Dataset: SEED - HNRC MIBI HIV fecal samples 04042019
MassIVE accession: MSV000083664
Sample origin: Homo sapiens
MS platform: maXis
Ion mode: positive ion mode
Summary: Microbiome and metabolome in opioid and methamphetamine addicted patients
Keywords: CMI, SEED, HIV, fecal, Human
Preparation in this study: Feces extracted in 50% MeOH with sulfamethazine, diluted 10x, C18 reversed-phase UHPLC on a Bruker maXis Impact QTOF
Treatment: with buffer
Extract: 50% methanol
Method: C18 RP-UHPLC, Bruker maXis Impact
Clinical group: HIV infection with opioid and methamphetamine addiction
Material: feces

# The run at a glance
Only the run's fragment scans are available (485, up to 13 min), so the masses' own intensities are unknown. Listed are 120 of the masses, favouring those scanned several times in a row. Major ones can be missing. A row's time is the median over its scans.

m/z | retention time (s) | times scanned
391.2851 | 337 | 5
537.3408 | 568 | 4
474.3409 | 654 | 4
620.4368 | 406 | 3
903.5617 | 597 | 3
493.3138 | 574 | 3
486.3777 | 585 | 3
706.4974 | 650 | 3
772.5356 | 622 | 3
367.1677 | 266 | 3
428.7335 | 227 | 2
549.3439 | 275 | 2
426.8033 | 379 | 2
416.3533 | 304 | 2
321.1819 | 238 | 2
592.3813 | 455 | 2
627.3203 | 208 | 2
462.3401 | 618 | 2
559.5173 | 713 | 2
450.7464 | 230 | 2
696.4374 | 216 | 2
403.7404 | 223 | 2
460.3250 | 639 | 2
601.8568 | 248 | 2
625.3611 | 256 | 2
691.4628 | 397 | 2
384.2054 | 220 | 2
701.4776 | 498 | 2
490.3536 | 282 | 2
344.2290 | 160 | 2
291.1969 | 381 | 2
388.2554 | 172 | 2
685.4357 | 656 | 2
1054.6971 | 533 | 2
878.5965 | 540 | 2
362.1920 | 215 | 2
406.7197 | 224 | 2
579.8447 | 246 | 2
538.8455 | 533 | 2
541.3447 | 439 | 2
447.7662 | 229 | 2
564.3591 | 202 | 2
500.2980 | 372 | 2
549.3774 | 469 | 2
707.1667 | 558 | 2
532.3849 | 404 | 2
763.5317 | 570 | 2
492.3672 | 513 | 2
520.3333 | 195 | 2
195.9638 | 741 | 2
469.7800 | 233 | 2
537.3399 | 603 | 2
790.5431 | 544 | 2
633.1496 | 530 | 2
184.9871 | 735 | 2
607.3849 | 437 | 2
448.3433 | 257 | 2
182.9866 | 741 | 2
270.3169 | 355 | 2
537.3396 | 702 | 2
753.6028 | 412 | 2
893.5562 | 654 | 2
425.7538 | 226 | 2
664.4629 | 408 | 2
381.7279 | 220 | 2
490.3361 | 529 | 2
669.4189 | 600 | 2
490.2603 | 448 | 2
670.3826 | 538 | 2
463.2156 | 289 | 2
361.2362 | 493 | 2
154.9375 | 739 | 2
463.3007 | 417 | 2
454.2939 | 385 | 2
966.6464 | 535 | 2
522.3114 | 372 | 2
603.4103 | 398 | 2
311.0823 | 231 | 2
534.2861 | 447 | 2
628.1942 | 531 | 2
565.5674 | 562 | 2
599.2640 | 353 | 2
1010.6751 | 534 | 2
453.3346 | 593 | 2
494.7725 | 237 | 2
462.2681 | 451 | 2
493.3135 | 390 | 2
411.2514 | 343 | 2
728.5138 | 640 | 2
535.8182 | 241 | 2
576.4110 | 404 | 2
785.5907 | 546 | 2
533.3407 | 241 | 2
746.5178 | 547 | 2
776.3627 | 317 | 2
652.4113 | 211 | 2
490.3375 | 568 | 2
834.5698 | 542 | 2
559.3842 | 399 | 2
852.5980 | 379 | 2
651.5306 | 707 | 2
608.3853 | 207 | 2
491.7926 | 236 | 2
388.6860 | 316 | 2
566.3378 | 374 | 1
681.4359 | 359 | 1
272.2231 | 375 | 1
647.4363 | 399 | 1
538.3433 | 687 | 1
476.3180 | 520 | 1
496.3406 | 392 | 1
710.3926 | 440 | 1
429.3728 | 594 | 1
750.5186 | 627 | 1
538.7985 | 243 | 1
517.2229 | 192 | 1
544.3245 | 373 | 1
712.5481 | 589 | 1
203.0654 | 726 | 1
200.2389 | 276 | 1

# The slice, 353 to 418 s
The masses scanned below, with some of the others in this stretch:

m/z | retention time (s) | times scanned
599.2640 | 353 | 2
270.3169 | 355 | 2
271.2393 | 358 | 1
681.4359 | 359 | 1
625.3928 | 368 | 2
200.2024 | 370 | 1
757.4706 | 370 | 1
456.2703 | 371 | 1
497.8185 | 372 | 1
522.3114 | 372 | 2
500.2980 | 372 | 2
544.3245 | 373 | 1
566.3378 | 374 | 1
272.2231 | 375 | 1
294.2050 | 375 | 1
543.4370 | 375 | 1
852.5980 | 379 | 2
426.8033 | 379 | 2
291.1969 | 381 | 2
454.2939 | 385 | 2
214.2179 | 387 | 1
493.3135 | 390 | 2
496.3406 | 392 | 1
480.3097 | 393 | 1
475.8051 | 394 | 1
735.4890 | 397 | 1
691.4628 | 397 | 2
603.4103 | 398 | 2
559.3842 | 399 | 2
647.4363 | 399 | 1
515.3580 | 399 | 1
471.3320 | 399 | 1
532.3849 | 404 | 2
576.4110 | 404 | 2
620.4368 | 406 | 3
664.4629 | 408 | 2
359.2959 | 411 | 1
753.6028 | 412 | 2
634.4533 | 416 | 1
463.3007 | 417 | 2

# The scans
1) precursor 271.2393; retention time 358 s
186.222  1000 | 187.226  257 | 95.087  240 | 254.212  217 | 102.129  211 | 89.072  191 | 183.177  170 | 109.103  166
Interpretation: Ion C15H31N2O2+; neutral C15H30N2O2, RDBE 2; structure open.
Annotated peaks: 254.212 C15H28NO2+ (NH3 lost); 186.222 C12H28N+ (C3H3NO2 lost); 183.177 C12H23O+ (C3H8N2O lost); 102.129 C6H16N+; 95.087 C7H11+; 89.072 C3H9N2O+

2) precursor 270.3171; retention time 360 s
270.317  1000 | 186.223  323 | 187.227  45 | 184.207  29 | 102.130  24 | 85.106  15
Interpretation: Composition C18H40N+; not identified further. Estimated probability 1.00.
Annotated peaks: 270.317 C18H40N+ (precursor); 186.223 C12H28N+ (C6H12 lost); 184.207 C12H26N+ (C6H14 lost)

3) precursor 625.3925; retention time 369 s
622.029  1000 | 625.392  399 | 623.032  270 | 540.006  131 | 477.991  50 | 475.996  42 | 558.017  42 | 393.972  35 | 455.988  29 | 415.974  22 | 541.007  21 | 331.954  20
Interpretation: Best ion formula, uncertain: C32H58NaO10+. Another ion of the same compound would help confirm this. Much of the strong signal is not assigned to this ion.

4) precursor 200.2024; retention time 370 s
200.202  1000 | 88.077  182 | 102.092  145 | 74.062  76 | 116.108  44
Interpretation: [M+H]+ of C12H25NO; probably Dodecanamide, CCCCCCCCCCCC(N)=O or a near isomer. Estimated probability 0.81.
Annotated peaks: 200.202 C12H26NO+ (precursor); 116.108 C6H14NO+ (C6H12 lost); 102.092 C5H12NO+ (C7H14 lost); 88.077 C4H10NO+

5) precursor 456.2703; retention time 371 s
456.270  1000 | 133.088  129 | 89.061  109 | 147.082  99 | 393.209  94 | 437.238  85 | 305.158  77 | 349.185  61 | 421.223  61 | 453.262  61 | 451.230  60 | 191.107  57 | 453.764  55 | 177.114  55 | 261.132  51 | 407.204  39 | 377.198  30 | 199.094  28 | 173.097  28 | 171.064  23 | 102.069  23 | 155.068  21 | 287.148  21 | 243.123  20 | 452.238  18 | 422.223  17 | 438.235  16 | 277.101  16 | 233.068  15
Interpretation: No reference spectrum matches. No confident formula. Fragments with one fitting formula: 133.088 C6H13O3+, 89.061 C4H9O2+. Possible markers: 133.088 (polyethylene glycol unit), 89.061 (polyethylene glycol unit).

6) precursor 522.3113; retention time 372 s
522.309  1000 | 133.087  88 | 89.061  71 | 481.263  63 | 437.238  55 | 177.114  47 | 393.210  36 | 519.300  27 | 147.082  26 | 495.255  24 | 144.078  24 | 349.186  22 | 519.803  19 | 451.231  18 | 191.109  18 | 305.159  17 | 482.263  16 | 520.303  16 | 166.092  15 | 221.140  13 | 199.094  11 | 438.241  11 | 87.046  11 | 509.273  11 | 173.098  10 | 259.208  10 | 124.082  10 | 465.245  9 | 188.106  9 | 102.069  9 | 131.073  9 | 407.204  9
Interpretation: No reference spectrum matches. No confident formula. Fragments with one fitting formula: 133.087 C6H13O3+, 89.061 C4H9O2+. Possible markers: 133.087 (polyethylene glycol unit), 89.061 (polyethylene glycol unit).

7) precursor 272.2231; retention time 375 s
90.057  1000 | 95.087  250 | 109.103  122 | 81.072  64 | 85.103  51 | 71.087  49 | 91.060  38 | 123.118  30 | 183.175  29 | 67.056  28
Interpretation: C15H29NO3, [M+H]+, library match (level 2). SMILES CCCCCCCCCCCC(=O)NC(C)C(=O)O The spectrum does not separate it from N-Dodecanoyl-N-methylglycine.
Annotated peaks: 183.175 C12H23O+ (C3H7NO2 lost); 123.118 C9H15+; 109.103 C8H13+; 95.087 C7H11+; 90.057 C3H8NO2+; 85.103 C6H13+; 81.072 C6H9+

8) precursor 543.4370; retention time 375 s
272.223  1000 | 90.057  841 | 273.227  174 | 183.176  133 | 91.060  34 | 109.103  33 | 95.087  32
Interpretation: Comes out with scan 7, and together they fit one molecule, C15H29NO3, as [M+H]+ there and [2M+H]+ here. So this ion is probably C30H59N2O6+.
Annotated peaks: 272.223 C15H30NO3+; 183.176 C12H23O+; 90.057 C3H8NO2+

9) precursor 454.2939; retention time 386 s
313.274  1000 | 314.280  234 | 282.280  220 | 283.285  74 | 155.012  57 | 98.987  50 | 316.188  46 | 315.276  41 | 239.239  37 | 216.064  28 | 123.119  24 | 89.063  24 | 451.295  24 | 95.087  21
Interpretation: Fragments are those of a lysophosphatidylethanolamine. Mass fits LPE 16:0, C21H44NO7P, as [M+H]+.
Annotated peaks: 313.274 C19H37O3+; 282.280 C18H36NO+; 155.012 C3H8O5P+

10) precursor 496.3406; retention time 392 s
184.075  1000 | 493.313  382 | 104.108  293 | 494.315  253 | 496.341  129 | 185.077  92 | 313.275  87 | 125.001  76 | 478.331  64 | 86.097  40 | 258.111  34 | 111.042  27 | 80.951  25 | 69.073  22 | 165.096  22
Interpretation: lysophosphatidylcholine; LPC 16:0; C24H50NO7P; [M+H]+. The spectrum gives chain length, not branching or attachment site.
Annotated peaks: 496.341 C24H51NO7P+ (precursor); 478.331 C24H49NO6P+ (H2O lost); 313.275 C19H37O3+; 184.075 C5H15NO4P+; 125.001 C2H6O4P+; 104.108 C5H14NO+

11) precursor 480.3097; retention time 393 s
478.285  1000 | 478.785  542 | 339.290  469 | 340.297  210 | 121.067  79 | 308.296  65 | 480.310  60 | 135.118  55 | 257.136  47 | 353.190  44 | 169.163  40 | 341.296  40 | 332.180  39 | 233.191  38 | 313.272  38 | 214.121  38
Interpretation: lysophosphatidylethanolamine; LPE 18:1; C23H46NO7P; [M+H]+. The chain is known only by its carbons and double bonds.
Annotated peaks: 480.310 C23H47NO7P+ (precursor); 339.290 C21H39O3+; 308.296 C20H38NO+; 135.118 C10H15+

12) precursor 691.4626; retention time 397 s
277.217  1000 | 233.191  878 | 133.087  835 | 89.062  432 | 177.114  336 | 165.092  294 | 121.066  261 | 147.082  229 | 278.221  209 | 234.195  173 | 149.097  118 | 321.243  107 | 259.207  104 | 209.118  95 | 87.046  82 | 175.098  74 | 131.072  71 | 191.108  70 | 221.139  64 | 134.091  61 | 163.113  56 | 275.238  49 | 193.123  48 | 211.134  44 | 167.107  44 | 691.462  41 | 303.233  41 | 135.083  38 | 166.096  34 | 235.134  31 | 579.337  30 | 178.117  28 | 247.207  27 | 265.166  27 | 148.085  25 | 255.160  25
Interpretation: C36H67O12+; most likely C36H66O12 as [M+H]+. No structure assigned. Estimated probability 0.92.
Annotated peaks: 691.462 C36H67O12+ (precursor); 321.243 C20H33O3+; 303.233 C20H31O2+; 277.217 C18H29O2+; 275.238 C19H31O+; 259.207 C18H27O+; 233.191 C16H25O+; 221.139 C10H21O5+; 211.134 C12H19O3+; 209.118 C12H17O3+; 193.123 C12H17O2+; 191.108 C12H15O2+; 177.114 C8H17O4+; 175.098 C8H15O4+; 167.107 C10H15O2+; 165.092 C10H13O2+; 163.113 C11H15O+; 149.097 C10H13O+; 147.082 C10H11O+; 133.087 C6H13O3+; 131.072 C6H11O3+; 121.066 C8H9O+; 89.062 C4H9O2+; 87.046 C4H7O2+

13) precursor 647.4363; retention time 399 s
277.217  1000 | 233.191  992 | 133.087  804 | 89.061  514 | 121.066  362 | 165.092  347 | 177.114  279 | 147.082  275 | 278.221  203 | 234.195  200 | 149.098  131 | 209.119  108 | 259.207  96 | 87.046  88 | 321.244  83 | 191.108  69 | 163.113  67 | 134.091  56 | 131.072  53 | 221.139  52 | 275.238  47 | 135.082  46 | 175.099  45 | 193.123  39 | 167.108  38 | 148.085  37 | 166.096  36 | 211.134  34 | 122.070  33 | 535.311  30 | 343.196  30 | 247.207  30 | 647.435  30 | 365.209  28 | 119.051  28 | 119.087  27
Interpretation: C34H63O11+; most likely C34H62O11 as [M+H]+. No structure assigned. Estimated probability 0.93.
Annotated peaks: 647.435 C34H63O11+ (precursor); 321.244 C20H33O3+; 277.217 C18H29O2+; 275.238 C19H31O+; 259.207 C18H27O+; 233.191 C16H25O+; 221.139 C10H21O5+; 209.119 C12H17O3+; 191.108 C12H15O2+; 177.114 C8H17O4+; 175.099 C8H15O4+; 165.092 C10H13O2+; 163.113 C11H15O+; 149.098 C10H13O+; 147.082 C10H11O+; 135.082 C9H11O+; 133.087 C6H13O3+; 131.072 C6H11O3+; 121.066 C8H9O+; 89.061 C4H9O2+
Chance of each structure for C34H62O11 [M+H]+: Oxtoxynol-10, CC(C)(C)CC(C)(C)c1ccc(OCCOCCOCCOCCOCCOCCOCCOCCOCCOCCO)cc1: 0.45; CCCCCCCCc1ccc(OCCOCCOCCOCCOCCOCCOCCOCCOCCOCCO)cc1: 0.10; CC(C)(C)CC(C)(C)c1ccccc1OCCOCCOCCOCCOCCOCCOCCOCCOCCOCCO: 0.04; other: 0.41

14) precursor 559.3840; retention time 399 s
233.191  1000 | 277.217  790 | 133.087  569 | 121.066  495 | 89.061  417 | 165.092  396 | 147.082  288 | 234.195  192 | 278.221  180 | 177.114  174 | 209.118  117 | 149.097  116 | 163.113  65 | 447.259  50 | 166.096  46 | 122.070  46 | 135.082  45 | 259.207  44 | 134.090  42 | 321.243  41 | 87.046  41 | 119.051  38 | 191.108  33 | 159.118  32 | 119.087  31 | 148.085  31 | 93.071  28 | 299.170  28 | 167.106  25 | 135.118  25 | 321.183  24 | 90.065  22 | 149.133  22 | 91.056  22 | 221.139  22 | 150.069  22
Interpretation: C30H55O9+; most likely C30H54O9 as [M+H]+. No structure assigned. Estimated probability 0.92.
Annotated peaks: 277.217 C18H29O2+; 259.207 C18H27O+; 233.191 C16H25O+; 209.118 C12H17O3+; 177.114 C8H17O4+; 165.092 C10H13O2+; 163.113 C11H15O+; 149.097 C10H13O+; 147.082 C10H11O+; 135.082 C9H11O+; 133.087 C6H13O3+; 121.066 C8H9O+; 89.061 C4H9O2+
Chance of each structure for C30H54O9 [M+H]+: Anapoe-X-114, CC(C)(C)CC(C)(C)c1ccc(OCCOCCOCCOCCOCCOCCOCCOCCO)cc1: 0.38; CCCCCCCCc1ccc(OCCOCCOCCOCCOCCOCCOCCOCCO)cc1: 0.15; other: 0.47

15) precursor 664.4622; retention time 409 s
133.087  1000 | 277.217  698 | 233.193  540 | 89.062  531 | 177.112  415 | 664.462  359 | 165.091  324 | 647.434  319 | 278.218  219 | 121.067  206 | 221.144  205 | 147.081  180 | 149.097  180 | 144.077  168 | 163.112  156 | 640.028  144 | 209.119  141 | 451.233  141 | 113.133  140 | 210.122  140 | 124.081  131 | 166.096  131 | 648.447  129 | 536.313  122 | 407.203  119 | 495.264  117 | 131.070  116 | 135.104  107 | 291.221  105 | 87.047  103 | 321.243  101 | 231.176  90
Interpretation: Composition C34H66NO11+; not identified further. Estimated probability 0.98.
Annotated peaks: 664.462 C34H66NO11+ (precursor); 536.313 C25H46NO11+; 321.243 C20H33O3+; 291.221 C18H29NO2+•; 277.217 C18H29O2+; 233.193 C16H25O+; 231.176 C16H23O+; 221.144 C13H19NO2+•; 209.119 C12H17O3+; 165.091 C10H13O2+; 163.112 C11H15O+; 149.097 C10H13O+; 147.081 C10H11O+; 135.104 C6H15O3+; 133.087 C6H13O3+; 131.070 C6H11O3+; 113.133 C8H17+; 89.062 C4H9O2+

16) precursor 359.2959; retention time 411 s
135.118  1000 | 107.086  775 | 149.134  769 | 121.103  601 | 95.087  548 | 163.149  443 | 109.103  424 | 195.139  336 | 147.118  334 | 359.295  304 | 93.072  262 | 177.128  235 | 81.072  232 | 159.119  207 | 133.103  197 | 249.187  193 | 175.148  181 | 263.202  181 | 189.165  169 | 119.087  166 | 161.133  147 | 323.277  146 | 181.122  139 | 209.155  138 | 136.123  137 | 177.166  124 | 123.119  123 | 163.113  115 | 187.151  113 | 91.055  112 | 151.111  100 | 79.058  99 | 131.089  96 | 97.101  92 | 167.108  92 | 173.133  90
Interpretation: Composition C24H39O2+; not identified further. Estimated probability 1.00.
Annotated peaks: 359.295 C24H39O2+ (precursor); 323.277 C24H35+ (2 H2O lost); 263.202 C17H27O2+ (C7H12 lost); 249.187 C16H25O2+; 209.155 C13H21O2+; 195.139 C12H19O2+; 189.165 C14H21+; 177.166 C13H21+; 177.128 C12H17O+; 167.108 C10H15O2+; 163.149 C12H19+; 163.113 C11H15O+; 161.133 C12H17+; 159.119 C12H15+; 149.134 C11H17+; 147.118 C11H15+; 135.118 C10H15+; 133.103 C10H13+; 121.103 C9H13+; 119.087 C9H11+; 109.103 C8H13+; 107.086 C8H11+; 97.101 C7H13+; 95.087 C7H11+; 93.072 C7H9+; 91.055 C7H7+; 81.072 C6H9+

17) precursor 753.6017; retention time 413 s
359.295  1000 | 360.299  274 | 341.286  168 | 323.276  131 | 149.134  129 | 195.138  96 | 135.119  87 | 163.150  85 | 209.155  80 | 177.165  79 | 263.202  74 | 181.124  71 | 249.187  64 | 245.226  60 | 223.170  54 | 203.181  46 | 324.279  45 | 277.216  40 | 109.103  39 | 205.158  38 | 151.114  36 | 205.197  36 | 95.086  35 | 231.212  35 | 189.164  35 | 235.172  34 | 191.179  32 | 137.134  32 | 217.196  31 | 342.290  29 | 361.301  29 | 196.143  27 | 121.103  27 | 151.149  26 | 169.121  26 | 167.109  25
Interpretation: Composition C48H81O6+; not identified further. Estimated probability 1.00. Class: Steroids and steroid derivatives.
Annotated peaks: 359.295 C24H39O2+; 341.286 C24H37O+; 323.276 C24H35+; 263.202 C17H27O2+; 249.187 C16H25O2+; 223.170 C14H23O2+; 209.155 C13H21O2+; 203.181 C15H23+; 195.138 C12H19O2+; 181.124 C11H17O2+; 177.165 C13H21+; 163.150 C12H19+; 149.134 C11H17+; 135.119 C10H15+

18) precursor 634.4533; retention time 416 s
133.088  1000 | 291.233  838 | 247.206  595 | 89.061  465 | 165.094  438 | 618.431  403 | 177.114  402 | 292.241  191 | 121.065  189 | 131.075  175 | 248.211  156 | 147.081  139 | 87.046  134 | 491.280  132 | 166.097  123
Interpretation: Composition C33H64NO10+; not identified further. Estimated probability 1.00. Class: Phenol ethers.
Annotated peaks: 618.431 C32H60NO10+ (CH4 lost); 292.241 C19H32O2+•; 291.233 C19H31O2+; 177.114 C8H17O4+; 147.081 C10H11O+; 133.088 C6H13O3+; 121.065 C8H9O+; 89.061 C4H9O2+; 87.046 C4H7O2+

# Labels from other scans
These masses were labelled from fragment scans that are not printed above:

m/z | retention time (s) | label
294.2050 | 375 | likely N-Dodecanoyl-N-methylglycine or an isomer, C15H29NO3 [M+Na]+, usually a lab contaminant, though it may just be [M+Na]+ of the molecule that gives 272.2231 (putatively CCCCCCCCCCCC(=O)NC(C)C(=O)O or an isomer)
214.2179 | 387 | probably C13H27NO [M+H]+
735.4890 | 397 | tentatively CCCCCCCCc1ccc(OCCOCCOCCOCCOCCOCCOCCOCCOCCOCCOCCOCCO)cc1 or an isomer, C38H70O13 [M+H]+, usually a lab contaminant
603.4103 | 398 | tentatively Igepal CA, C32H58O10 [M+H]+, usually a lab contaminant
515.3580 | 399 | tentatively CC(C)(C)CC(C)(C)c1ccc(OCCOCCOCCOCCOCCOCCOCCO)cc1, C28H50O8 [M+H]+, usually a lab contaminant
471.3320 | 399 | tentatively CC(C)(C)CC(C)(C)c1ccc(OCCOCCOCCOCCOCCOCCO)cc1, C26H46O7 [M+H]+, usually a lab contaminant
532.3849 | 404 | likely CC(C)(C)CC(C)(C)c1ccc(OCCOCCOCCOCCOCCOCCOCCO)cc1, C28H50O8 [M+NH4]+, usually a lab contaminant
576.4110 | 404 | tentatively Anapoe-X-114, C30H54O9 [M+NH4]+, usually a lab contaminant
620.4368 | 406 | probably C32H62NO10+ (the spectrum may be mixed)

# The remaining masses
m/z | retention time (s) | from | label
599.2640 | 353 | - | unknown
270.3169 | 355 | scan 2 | C18H40N+
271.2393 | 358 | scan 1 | C15H31N2O2+
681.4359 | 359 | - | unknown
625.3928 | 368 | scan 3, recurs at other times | tentatively C32H58NaO10+ (the spectrum may be mixed) (perhaps background, or a peak's tail)
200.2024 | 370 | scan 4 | likely Dodecanamide or an isomer, C12H25NO [M+H]+, usually a lab contaminant
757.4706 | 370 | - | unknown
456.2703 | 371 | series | likely an ethoxylated polymer, in a series with steps of C2H4O
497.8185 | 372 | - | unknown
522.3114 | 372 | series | likely an ethoxylated polymer, in a series with steps of C2H4O
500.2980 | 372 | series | likely an ethoxylated polymer, in a series with steps of C2H4O
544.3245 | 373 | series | likely an ethoxylated polymer, in a series with steps of C2H4O
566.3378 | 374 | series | likely an ethoxylated polymer, in a series with steps of C2H4O
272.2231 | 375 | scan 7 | putatively CCCCCCCCCCCC(=O)NC(C)C(=O)O or an isomer, C15H29NO3 [M+H]+
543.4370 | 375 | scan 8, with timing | probably [2M+H]+ of the molecule that gives 272.2231 (putatively CCCCCCCCCCCC(=O)NC(C)C(=O)O or an isomer)
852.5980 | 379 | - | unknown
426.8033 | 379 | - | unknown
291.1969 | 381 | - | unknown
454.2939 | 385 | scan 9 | LPE 16:0, C21H44NO7P [M+H]+
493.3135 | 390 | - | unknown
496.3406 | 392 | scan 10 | LPC 16:0, C24H50NO7P [M+H]+
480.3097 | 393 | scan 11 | LPE 18:1, C23H46NO7P [M+H]+
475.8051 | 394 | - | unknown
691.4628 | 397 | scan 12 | probably C36H66O12 [M+H]+, in a PEG-type series, so probably a contaminant
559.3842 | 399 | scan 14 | probably C30H54O9 [M+H]+, in a PEG-type series, so probably a contaminant
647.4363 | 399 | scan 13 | probably C34H62O11 [M+H]+, in a PEG-type series, so probably a contaminant
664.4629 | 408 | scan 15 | C34H66NO11+
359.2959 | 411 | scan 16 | C24H39O2+
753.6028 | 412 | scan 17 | C48H81O6+
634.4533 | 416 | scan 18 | C33H64NO10+
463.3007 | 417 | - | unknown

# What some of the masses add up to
- At 375 s, 2 masses probably come from one molecule, putatively CCCCCCCCCCCC(=O)NC(C)C(=O)O or an isomer (C15H29NO3): 272.2231 [M+H]+ and 543.4370 [2M+H]+.